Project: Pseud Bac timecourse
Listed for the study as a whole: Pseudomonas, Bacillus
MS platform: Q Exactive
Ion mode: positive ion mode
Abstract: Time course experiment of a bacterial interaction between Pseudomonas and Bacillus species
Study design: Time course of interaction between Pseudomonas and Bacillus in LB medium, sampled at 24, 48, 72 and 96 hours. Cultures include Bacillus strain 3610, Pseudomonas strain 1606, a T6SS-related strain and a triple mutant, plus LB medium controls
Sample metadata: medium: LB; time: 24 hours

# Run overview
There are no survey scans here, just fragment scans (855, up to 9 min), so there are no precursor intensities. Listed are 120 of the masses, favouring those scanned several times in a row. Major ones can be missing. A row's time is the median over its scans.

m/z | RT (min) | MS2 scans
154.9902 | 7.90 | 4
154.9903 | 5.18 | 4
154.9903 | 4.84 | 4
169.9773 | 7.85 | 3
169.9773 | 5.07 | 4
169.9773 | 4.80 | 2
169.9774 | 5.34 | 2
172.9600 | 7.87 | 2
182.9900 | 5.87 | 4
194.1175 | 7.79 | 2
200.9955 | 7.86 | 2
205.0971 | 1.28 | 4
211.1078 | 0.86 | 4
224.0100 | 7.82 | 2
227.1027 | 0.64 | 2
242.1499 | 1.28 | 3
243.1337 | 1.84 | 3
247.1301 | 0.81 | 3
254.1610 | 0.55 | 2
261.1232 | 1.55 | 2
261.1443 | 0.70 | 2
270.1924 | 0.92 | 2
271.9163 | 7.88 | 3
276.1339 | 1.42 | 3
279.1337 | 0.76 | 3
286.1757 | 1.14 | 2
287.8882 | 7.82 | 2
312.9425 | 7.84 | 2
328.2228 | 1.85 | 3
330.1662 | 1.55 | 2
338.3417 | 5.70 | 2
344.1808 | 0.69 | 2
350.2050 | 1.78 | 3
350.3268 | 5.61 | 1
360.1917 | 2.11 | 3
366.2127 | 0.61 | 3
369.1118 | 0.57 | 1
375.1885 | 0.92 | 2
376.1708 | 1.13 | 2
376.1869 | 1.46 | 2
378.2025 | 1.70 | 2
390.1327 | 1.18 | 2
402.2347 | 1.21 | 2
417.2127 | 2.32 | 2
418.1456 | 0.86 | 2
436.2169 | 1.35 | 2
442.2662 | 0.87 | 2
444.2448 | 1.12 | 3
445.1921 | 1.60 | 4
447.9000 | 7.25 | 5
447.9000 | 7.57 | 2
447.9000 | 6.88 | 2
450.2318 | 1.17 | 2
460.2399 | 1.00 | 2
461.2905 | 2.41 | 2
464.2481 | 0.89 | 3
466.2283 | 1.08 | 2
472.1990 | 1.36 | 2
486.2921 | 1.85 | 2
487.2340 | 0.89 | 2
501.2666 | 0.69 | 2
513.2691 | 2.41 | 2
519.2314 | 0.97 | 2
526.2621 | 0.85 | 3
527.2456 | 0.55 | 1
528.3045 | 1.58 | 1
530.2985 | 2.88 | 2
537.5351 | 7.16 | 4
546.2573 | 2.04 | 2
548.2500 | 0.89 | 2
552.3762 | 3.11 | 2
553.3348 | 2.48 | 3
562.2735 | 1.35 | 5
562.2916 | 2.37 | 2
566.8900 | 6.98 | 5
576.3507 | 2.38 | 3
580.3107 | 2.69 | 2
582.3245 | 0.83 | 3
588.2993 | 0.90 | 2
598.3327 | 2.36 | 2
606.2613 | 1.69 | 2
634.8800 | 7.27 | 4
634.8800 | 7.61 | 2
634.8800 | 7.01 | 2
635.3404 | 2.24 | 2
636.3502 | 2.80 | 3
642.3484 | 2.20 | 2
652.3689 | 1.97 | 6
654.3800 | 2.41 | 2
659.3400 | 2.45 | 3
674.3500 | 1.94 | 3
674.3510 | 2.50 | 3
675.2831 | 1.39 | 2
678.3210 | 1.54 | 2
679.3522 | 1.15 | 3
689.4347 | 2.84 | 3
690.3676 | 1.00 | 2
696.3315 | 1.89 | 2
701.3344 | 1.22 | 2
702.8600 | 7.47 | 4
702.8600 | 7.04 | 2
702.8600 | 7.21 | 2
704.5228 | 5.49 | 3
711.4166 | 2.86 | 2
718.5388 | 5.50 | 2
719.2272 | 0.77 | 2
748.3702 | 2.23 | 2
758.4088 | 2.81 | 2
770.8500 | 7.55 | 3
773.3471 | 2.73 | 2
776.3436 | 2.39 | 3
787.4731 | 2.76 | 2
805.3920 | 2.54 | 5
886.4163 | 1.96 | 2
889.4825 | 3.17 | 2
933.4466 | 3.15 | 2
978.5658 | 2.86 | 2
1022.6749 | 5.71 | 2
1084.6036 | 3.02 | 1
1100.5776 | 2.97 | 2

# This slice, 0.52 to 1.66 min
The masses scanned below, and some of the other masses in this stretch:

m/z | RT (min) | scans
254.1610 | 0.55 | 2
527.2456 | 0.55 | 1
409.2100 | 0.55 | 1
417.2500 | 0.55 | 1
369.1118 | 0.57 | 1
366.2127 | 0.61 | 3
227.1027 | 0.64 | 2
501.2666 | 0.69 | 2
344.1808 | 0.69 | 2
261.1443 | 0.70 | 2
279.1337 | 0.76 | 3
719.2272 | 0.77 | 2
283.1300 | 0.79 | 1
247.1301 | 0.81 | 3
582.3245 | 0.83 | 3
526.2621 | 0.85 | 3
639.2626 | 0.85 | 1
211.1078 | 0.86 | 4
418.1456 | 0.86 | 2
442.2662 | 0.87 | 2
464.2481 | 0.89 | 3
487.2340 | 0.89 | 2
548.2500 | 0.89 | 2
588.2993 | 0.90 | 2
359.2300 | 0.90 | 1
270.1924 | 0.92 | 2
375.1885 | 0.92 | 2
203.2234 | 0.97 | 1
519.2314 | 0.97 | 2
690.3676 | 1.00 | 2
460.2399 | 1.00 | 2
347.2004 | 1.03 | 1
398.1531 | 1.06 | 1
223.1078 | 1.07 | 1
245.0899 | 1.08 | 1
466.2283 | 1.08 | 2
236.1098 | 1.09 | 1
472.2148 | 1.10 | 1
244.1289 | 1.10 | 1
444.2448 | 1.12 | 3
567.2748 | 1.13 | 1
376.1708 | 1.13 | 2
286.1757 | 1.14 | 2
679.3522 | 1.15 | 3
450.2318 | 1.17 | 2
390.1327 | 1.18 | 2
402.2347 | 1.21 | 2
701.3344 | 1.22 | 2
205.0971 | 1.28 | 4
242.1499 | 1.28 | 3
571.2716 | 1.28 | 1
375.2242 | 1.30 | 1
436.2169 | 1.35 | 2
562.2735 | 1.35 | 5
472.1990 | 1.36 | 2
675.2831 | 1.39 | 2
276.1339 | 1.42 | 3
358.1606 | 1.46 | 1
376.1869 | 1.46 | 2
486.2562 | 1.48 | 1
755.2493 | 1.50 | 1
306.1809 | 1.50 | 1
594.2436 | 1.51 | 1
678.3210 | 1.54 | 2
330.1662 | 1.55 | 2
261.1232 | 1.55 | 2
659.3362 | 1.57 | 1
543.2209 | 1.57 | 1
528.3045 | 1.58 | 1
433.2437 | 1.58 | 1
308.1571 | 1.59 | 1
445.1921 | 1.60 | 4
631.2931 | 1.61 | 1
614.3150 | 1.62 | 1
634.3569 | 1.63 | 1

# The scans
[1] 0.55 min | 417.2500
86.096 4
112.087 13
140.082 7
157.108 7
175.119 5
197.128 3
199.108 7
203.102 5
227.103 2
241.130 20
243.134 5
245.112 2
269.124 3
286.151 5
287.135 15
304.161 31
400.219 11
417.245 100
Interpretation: Low-mass fragments fit 157.108 C6H13N4O+, 140.082 C6H10N3O+, 112.087 C5H10N3+, 86.096 C5H12N+. No confident formula. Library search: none.

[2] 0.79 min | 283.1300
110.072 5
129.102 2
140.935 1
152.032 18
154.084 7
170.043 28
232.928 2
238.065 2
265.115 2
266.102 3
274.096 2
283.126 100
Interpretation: Mass differences fit NH3 to 266.102. Low-mass fragments fit 129.102 C6H13N2O+, 110.072 C5H8N3+. Often a marker: 110.072 (histidine immonium); isomers are possible. No confident formula. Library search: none.

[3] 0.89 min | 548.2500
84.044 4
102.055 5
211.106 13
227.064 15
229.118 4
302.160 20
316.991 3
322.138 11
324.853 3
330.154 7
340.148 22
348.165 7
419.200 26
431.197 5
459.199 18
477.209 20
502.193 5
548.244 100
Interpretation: Low-mass fragments fit 102.055 C4H8NO2+, 84.044 C4H6NO+. No confident formula. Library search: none.

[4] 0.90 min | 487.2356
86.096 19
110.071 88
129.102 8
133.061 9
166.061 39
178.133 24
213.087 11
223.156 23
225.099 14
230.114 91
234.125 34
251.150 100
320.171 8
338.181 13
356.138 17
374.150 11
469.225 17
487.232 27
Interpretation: Mass differences fit H2O to 469.225. Low-mass fragments fit 129.102 C6H13N2O+, 110.071 C5H8N3+, 86.096 C5H12N+. Often a marker: 110.071 (histidine immonium), 86.096 (leucine or isoleucine immonium); isomers are possible. No confident formula. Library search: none.

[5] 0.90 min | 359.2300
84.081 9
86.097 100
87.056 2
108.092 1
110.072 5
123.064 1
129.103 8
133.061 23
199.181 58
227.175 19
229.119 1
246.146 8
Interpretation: Peaks explained: 199.181 C11H23N2O+, 133.061 C4H9N2O3+, 86.097 C5H12N+. [M+H]+ of C16H30N4O5; a weak lead is Ile-Leu-Asn, CCC(C)C(N)C(=O)NC(CC(C)C)C(=O)NC(CC(N)=O)C(=O)O or something close to it. Confidence 0.51.
Candidates for C16H30N4O5 [M+H]+, with the chance of each: Ile-Leu-Asn, CCC(C)C(N)C(=O)NC(CC(C)C)C(=O)NC(CC(N)=O)C(=O)O, p=0.11 | Leu-Leu-Asn, CC(C)CC(N)C(=O)NC(CC(C)C)C(=O)NC(CC(N)=O)C(=O)O, p=0.06 | Leu-Ile-Asn, CCC(C)C(NC(=O)C(N)CC(C)C)C(=O)NC(CC(N)=O)C(=O)O, p=0.05 | Ile-Ile-Asn, CCC(C)C(N)C(=O)NC(C(=O)NC(CC(N)=O)C(=O)O)C(C)CC, p=0.05 | not listed, p=0.73

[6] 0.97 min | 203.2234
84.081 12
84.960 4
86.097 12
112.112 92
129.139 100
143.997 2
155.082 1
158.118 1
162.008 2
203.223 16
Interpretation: Fragments: 129.139 C7H17N2+, 86.097 C5H12N+. Ion C10H27N4+, likely [M+H]+ of C10H26N4; structure open. Confidence 0.99. Likely class: Organonitrogen compounds.

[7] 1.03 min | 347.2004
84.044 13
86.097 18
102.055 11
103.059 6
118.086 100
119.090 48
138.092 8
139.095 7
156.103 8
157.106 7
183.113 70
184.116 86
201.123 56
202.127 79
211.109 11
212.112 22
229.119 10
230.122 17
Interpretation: Ion C15H28N3O6+, likely [M+H]+ of C15H27N3O6; structure open. The selected precursor is its M+1 isotope peak. Confidence 0.83.

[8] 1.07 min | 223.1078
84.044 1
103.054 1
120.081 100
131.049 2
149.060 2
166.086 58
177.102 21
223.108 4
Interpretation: Neutral losses: CH2O2 (formic acid (or H2O + CO)) to 177.102. Marker ions: 120.081 phenylalanine immonium. Glycyl-L-phenylalanine, C11H14N2O3, [M+H]+, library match (level 2). SMILES NCC(=O)NC(Cc1ccccc1)C(=O)O

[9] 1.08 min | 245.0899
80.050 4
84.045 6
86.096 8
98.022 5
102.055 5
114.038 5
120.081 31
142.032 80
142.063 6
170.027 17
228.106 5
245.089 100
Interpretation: Appears at about the same time as scan 8, and together they fit one molecule, C11H14N2O3, as [M+H]+ there and [M+Na]+ here. That would make the ion C11H14N2NaO3+.

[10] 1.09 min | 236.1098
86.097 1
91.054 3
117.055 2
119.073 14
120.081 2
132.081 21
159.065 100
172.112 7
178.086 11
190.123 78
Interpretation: Low-mass fragments fit 172.112 C12H14N+, 132.081 C9H10N+. No confident formula. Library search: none.

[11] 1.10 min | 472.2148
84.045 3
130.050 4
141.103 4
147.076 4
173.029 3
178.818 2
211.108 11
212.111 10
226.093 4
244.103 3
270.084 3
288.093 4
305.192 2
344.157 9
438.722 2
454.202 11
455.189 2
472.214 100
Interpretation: Mass differences fit NH3 to 455.189. Low-mass fragments fit 147.076 C5H11N2O3+, 141.103 C7H13N2O+, 130.050 C5H8NO3+, 84.045 C4H6NO+. Often a marker: 84.045 (glutamate or glutamine fragment); isomers are possible. No confident formula. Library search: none.

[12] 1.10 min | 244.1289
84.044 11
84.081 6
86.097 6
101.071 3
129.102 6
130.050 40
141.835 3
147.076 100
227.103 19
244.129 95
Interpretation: Mass differences fit NH3 to 227.103. Fragments: 227.103 C10H15N2O4+, 147.076 C5H11N2O3+, 130.050 C5H8NO3+, 129.102 C6H13N2O+, 84.081 C5H10N+, 84.044 C4H6NO+. [M+H]+ of C10H17N3O4; probably Pro-Gln, NC(=O)CCC(NC(=O)C1CCCN1)C(=O)O or a near isomer. Confidence 0.83. Likely class: Carboxylic acids and derivatives.

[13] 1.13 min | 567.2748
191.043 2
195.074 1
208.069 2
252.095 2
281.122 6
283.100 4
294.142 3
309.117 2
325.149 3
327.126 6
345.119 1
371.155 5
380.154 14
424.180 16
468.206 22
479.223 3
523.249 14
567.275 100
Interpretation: Ion C23H40N6NaO9+, likely [M+Na]+ of C23H40N6O9; structure open. Confidence 0.83.
Candidates for C23H40N6O9 [M+Na]+, with the chance of each: CC(C)C(NC(=O)C1CCCN1C(=O)C(NC(=O)C(CCC(N)=O)NC(=O)C(N)C(C)O)C(C)O)C(=O)O (in silico), p=0.18 | not listed, p=0.82

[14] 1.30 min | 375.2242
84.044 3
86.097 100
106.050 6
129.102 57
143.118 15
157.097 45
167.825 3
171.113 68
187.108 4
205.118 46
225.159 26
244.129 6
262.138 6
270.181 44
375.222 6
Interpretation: Assigned product ions: 270.181 C13H24N3O3+, 205.118 C8H17N2O4+, 171.113 C8H15N2O2+, 157.097 C7H13N2O2+, 129.102 C6H13N2O+, 86.097 C5H12N+. Ion C16H31N4O6+, likely [M+H]+ of C16H30N4O6; structure open. Confidence 1.00.
Candidates for C16H30N4O6 [M+H]+, with the chance of each: CCC(C)C(N)C(=O)NCC(=O)NC(C(=O)NC(CO)C(=O)O)C(C)C (in silico), p=0.06 | CC(C)CC(N)C(=O)NCC(=O)NC(C(=O)NC(CO)C(=O)O)C(C)C (in silico), p=0.05 | not listed, p=0.89

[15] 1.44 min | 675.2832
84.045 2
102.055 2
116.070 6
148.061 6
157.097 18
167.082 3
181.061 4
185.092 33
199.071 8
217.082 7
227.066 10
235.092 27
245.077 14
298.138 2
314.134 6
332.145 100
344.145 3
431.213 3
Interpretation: Fragment formulas: 332.145 C13H22N3O7+, 235.092 C8H15N2O6+, 185.092 C8H13N2O3+. Ion C27H43N6O14+, likely [M+H]+ of C27H42N6O14; structure open. Confidence 0.97.

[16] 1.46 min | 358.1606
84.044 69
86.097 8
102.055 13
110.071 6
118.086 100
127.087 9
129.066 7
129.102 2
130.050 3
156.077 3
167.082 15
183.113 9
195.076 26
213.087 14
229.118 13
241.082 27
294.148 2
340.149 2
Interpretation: Assigned ions: 241.082 C10H13N2O5+, 213.087 C9H13N2O4+, 195.076 C9H11N2O3+, 167.082 C8H11N2O2+, 118.086 C5H12NO2+, 84.044 C4H6NO+. Tentative composition C15H24N3O7+. Confidence 0.83.

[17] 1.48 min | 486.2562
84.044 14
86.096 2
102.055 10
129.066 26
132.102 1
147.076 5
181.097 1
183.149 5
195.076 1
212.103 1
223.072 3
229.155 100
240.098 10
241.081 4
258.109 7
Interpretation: Assigned product ions: 240.098 C10H14N3O4+, 229.155 C11H21N2O3+, 129.066 C5H9N2O2+, 84.044 C4H6NO+. Ion formula C21H36N5O8+; adduct and structure open. Confidence 0.97.

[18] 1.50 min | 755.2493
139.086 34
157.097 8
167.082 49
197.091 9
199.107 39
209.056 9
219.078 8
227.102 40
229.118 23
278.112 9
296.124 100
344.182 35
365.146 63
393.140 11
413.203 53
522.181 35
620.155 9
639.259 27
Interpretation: Low-mass fragments fit 167.082 C8H11N2O2+, 157.097 C7H13N2O2+, 139.086 C7H11N2O+. No confident formula. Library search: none.

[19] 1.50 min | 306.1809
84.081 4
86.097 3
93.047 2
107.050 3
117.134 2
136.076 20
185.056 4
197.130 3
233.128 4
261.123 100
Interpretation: Mass differences fit C2H7N to 261.123. Low-mass fragments fit 136.076 C8H10NO+. Often a marker: 136.076 (tyrosine immonium); isomers are possible. Formula candidates: C16H24N3O3+, score 0.90. The first would be C16H23N3O3 as [M+H]+. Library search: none.

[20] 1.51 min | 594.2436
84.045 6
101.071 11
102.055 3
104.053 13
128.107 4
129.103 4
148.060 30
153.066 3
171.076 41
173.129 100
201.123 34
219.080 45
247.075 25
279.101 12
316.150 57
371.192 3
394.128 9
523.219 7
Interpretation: Fragment formulas: 316.150 C13H22N3O6+, 201.123 C9H17N2O3+, 173.129 C8H17N2O2+, 171.076 C7H11N2O3+, 148.060 C5H10NO4+, 104.053 C4H10NS+. Ion C23H40N5O11S+, likely [M+H]+ of C23H39N5O11S; structure open. Confidence 1.00. Likely class: Carboxylic acids and derivatives.
Candidates for C23H39N5O11S [M+H]+, with the chance of each: CSCCC(NC(=O)C(CC(=O)O)NC(=O)C(NC(=O)C(N)C(C)O)C(C)C)C(=O)NC(CCC(=O)O)C(=O)O (in silico), p=0.16 | not listed, p=0.84

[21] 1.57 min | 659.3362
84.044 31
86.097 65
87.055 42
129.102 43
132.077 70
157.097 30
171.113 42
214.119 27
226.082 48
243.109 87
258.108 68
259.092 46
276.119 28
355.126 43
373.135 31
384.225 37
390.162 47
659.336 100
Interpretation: Assigned ions: 258.108 C10H16N3O5+, 243.109 C9H15N4O4+, 132.077 C4H10N3O2+, 86.097 C5H12N+. Ion C27H47N8O11+, likely [M+H]+ of C27H46N8O11; structure open. Confidence 0.99. Likely class: Polypeptides.

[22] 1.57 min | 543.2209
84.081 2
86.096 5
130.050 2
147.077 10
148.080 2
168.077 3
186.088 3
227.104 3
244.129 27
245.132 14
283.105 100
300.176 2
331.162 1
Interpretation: Tentative composition C28H32N4NaO6+. This ion alone may not settle the call. Confidence 0.77.

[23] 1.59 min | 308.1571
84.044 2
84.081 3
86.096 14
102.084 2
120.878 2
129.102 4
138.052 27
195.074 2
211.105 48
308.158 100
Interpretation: Ion C13H23N3NaO4+, likely [M+Na]+ of C13H23N3O4; structure open. Confidence 0.92.

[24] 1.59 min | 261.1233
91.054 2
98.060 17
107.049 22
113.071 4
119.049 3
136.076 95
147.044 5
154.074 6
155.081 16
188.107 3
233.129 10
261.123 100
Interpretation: Level 2: cyclo(tyrosyl-prolyl) | C14H16N2O3 | [M+H]+ | C12CCCN1C(=O)C(Cc1ccc(O)cc1)N=C2O

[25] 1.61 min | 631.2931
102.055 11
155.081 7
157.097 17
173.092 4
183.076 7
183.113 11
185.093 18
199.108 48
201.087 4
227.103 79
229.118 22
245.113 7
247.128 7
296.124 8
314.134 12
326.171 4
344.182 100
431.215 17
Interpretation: Peaks explained: 431.215 C18H31N4O8+, 344.182 C15H26N3O6+, 229.118 C10H17N2O4+, 227.103 C10H15N2O4+, 199.108 C9H15N2O3+, 185.093 C8H13N2O3+. Ion C26H43N6O12+, likely [M+H]+ of C26H42N6O12; structure open. Confidence 0.97. Likely class: Polypeptides.

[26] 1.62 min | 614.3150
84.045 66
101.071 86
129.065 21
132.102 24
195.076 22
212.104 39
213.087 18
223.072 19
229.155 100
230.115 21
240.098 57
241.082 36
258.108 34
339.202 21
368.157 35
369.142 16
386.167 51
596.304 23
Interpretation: Ion C26H44N7O10+, likely [M+H]+ of C26H43N7O10; structure open. Confidence 0.99.

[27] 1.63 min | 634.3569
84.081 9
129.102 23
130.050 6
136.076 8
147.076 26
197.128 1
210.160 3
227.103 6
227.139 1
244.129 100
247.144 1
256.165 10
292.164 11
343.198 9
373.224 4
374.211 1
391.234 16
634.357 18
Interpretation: Peaks explained: 244.129 C10H18N3O4+, 147.076 C5H11N2O3+. Ion C30H48N7O8+, likely [M+H]+ of C30H47N7O8; structure open. Confidence 0.99. Likely class: Carboxylic acids and derivatives.
Candidates for C30H47N7O8 [M+H]+, with the chance of each: CC(C)C(NC(=O)C(CCCCN)NC(=O)C(N)Cc1ccc(O)cc1)C(=O)N1CCCC1C(=O)NC(CCC(N)=O)C(=O)O (in silico), p=0.21 | CC(C)C(NC(=O)C(Cc1ccc(O)cc1)NC(=O)C(N)CCCCN)C(=O)N1CCCC1C(=O)NC(CCC(N)=O)C(=O)O (in silico), p=0.04 | not listed, p=0.75

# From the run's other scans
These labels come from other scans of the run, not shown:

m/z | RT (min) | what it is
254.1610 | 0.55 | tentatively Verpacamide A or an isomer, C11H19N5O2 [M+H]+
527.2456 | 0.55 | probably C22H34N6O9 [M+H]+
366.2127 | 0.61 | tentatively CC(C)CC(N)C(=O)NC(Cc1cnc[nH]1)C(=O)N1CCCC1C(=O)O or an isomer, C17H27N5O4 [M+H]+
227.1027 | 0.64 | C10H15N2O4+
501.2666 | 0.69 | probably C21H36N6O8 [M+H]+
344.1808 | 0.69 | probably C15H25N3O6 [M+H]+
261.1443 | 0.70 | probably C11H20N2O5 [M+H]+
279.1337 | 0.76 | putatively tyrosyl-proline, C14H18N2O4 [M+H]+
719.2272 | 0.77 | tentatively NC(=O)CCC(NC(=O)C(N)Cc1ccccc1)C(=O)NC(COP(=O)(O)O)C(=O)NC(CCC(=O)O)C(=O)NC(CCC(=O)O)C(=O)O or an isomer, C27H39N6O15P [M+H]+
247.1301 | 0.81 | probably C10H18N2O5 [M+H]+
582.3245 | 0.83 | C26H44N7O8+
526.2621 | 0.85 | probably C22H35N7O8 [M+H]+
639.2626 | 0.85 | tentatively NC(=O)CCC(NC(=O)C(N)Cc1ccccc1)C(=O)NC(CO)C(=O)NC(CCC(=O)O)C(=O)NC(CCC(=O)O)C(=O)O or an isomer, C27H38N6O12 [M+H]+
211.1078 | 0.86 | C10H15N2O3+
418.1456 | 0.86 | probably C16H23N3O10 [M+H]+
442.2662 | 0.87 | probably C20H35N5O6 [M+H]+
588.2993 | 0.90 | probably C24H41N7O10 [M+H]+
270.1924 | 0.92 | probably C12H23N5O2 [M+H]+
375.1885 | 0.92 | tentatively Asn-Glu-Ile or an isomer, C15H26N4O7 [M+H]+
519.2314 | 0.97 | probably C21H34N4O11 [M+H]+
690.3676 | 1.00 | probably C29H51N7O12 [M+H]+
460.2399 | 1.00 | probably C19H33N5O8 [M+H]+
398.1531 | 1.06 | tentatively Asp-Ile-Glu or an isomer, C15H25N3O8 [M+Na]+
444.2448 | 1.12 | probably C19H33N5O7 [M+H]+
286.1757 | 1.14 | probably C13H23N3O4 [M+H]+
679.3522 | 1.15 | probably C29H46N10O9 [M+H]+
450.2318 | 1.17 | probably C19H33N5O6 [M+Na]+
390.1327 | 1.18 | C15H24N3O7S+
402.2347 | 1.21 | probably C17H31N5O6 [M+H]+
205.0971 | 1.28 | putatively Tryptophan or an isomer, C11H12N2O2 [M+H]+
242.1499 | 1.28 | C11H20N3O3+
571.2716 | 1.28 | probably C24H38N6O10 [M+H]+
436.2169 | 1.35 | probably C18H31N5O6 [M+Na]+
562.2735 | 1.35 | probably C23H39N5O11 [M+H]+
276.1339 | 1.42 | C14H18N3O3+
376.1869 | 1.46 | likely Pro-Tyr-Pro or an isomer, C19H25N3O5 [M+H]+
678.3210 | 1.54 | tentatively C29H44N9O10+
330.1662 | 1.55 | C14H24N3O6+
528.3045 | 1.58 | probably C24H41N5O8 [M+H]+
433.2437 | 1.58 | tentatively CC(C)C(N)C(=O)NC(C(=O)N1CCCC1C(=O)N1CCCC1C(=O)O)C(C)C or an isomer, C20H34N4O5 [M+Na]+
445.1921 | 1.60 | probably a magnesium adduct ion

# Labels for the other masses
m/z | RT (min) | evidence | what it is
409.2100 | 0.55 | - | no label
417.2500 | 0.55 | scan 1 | no label
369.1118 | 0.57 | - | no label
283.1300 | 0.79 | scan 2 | no label
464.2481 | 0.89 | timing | probably [M+Na]+ of the molecule that gives 442.2662 (C20H35N5O6)
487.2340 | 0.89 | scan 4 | no label
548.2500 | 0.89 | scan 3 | no label
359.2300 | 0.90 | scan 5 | tentatively Ile-Leu-Asn or an isomer, C16H30N4O5 [M+H]+
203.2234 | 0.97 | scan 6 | probably C10H26N4 [M+H]+
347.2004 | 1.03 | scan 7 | perhaps an isotope peak of C15H28N3O6+
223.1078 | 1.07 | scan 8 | putatively Glycyl-L-phenylalanine, C11H14N2O3 [M+H]+
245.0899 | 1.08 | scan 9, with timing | probably [M+Na]+ of the molecule that gives 223.1078 (putatively Glycyl-L-phenylalanine)
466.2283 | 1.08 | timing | probably [M+Na]+ of the molecule that gives 444.2448 (C19H33N5O7)
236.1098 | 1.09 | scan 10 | no label
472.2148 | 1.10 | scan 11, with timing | probably [M+2Na-H]+ of the molecule that gives 450.2318 (C19H33N5O6)
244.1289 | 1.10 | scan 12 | likely Pro-Gln or an isomer, C10H17N3O4 [M+H]+
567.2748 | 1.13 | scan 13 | probably C23H40N6O9 [M+Na]+
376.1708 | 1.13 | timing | probably [M+H]+ of the molecule that gives 398.1531 (tentatively Asp-Ile-Glu or an isomer)
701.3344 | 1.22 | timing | probably [M+Na]+ of the molecule that gives 679.3522 (C29H46N10O9)
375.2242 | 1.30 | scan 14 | probably C16H30N4O6 [M+H]+
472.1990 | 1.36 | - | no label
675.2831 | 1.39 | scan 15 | probably C27H42N6O14 [M+H]+
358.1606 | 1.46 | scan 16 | tentatively C15H24N3O7+
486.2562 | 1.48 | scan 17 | C21H36N5O8+
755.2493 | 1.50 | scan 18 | no label
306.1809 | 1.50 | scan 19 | no label
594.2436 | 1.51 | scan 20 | probably C23H39N5O11S [M+H]+
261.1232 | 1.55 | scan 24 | putatively cyclo(tyrosyl-prolyl), C14H16N2O3 [M+H]+
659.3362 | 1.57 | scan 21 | probably C27H46N8O11 [M+H]+
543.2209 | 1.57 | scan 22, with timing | probably [2M+Na]+ of the molecule that gives 261.1232 (putatively cyclo(tyrosyl-prolyl))
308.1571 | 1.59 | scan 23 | probably C13H23N3O4 [M+Na]+
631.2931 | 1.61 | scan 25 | probably C26H42N6O12 [M+H]+
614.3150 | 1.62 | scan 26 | probably C26H43N7O10 [M+H]+
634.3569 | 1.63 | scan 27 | probably C30H47N7O8 [M+H]+

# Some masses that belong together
- At 0.87 min, 2 masses probably come from one molecule, C20H35N5O6: 442.2662 [M+H]+ and 464.2481 [M+Na]+.
- At 1.06 min, 2 masses probably come from one molecule, tentatively Asp-Ile-Glu or an isomer (C15H25N3O8): 398.1531 [M+Na]+ and 376.1708 [M+H]+.
- At 1.07 min, 2 masses probably come from one molecule, putatively Glycyl-L-phenylalanine (C11H14N2O3): 223.1078 [M+H]+ and 245.0899 [M+Na]+.
- At 1.12 min, 2 masses probably come from one molecule, C19H33N5O7: 444.2448 [M+H]+ and 466.2283 [M+Na]+.
- At 1.15 min, 2 masses probably come from one molecule, C29H46N10O9: 679.3522 [M+H]+ and 701.3344 [M+Na]+.
- At 1.17 min, 2 masses probably come from one molecule, C19H33N5O6: 450.2318 [M+Na]+ and 472.2148 [M+2Na-H]+.
- At 1.55 min, 2 masses probably come from one molecule, putatively cyclo(tyrosyl-prolyl) (C14H16N2O3): 261.1232 [M+H]+ and 543.2209 [2M+Na]+.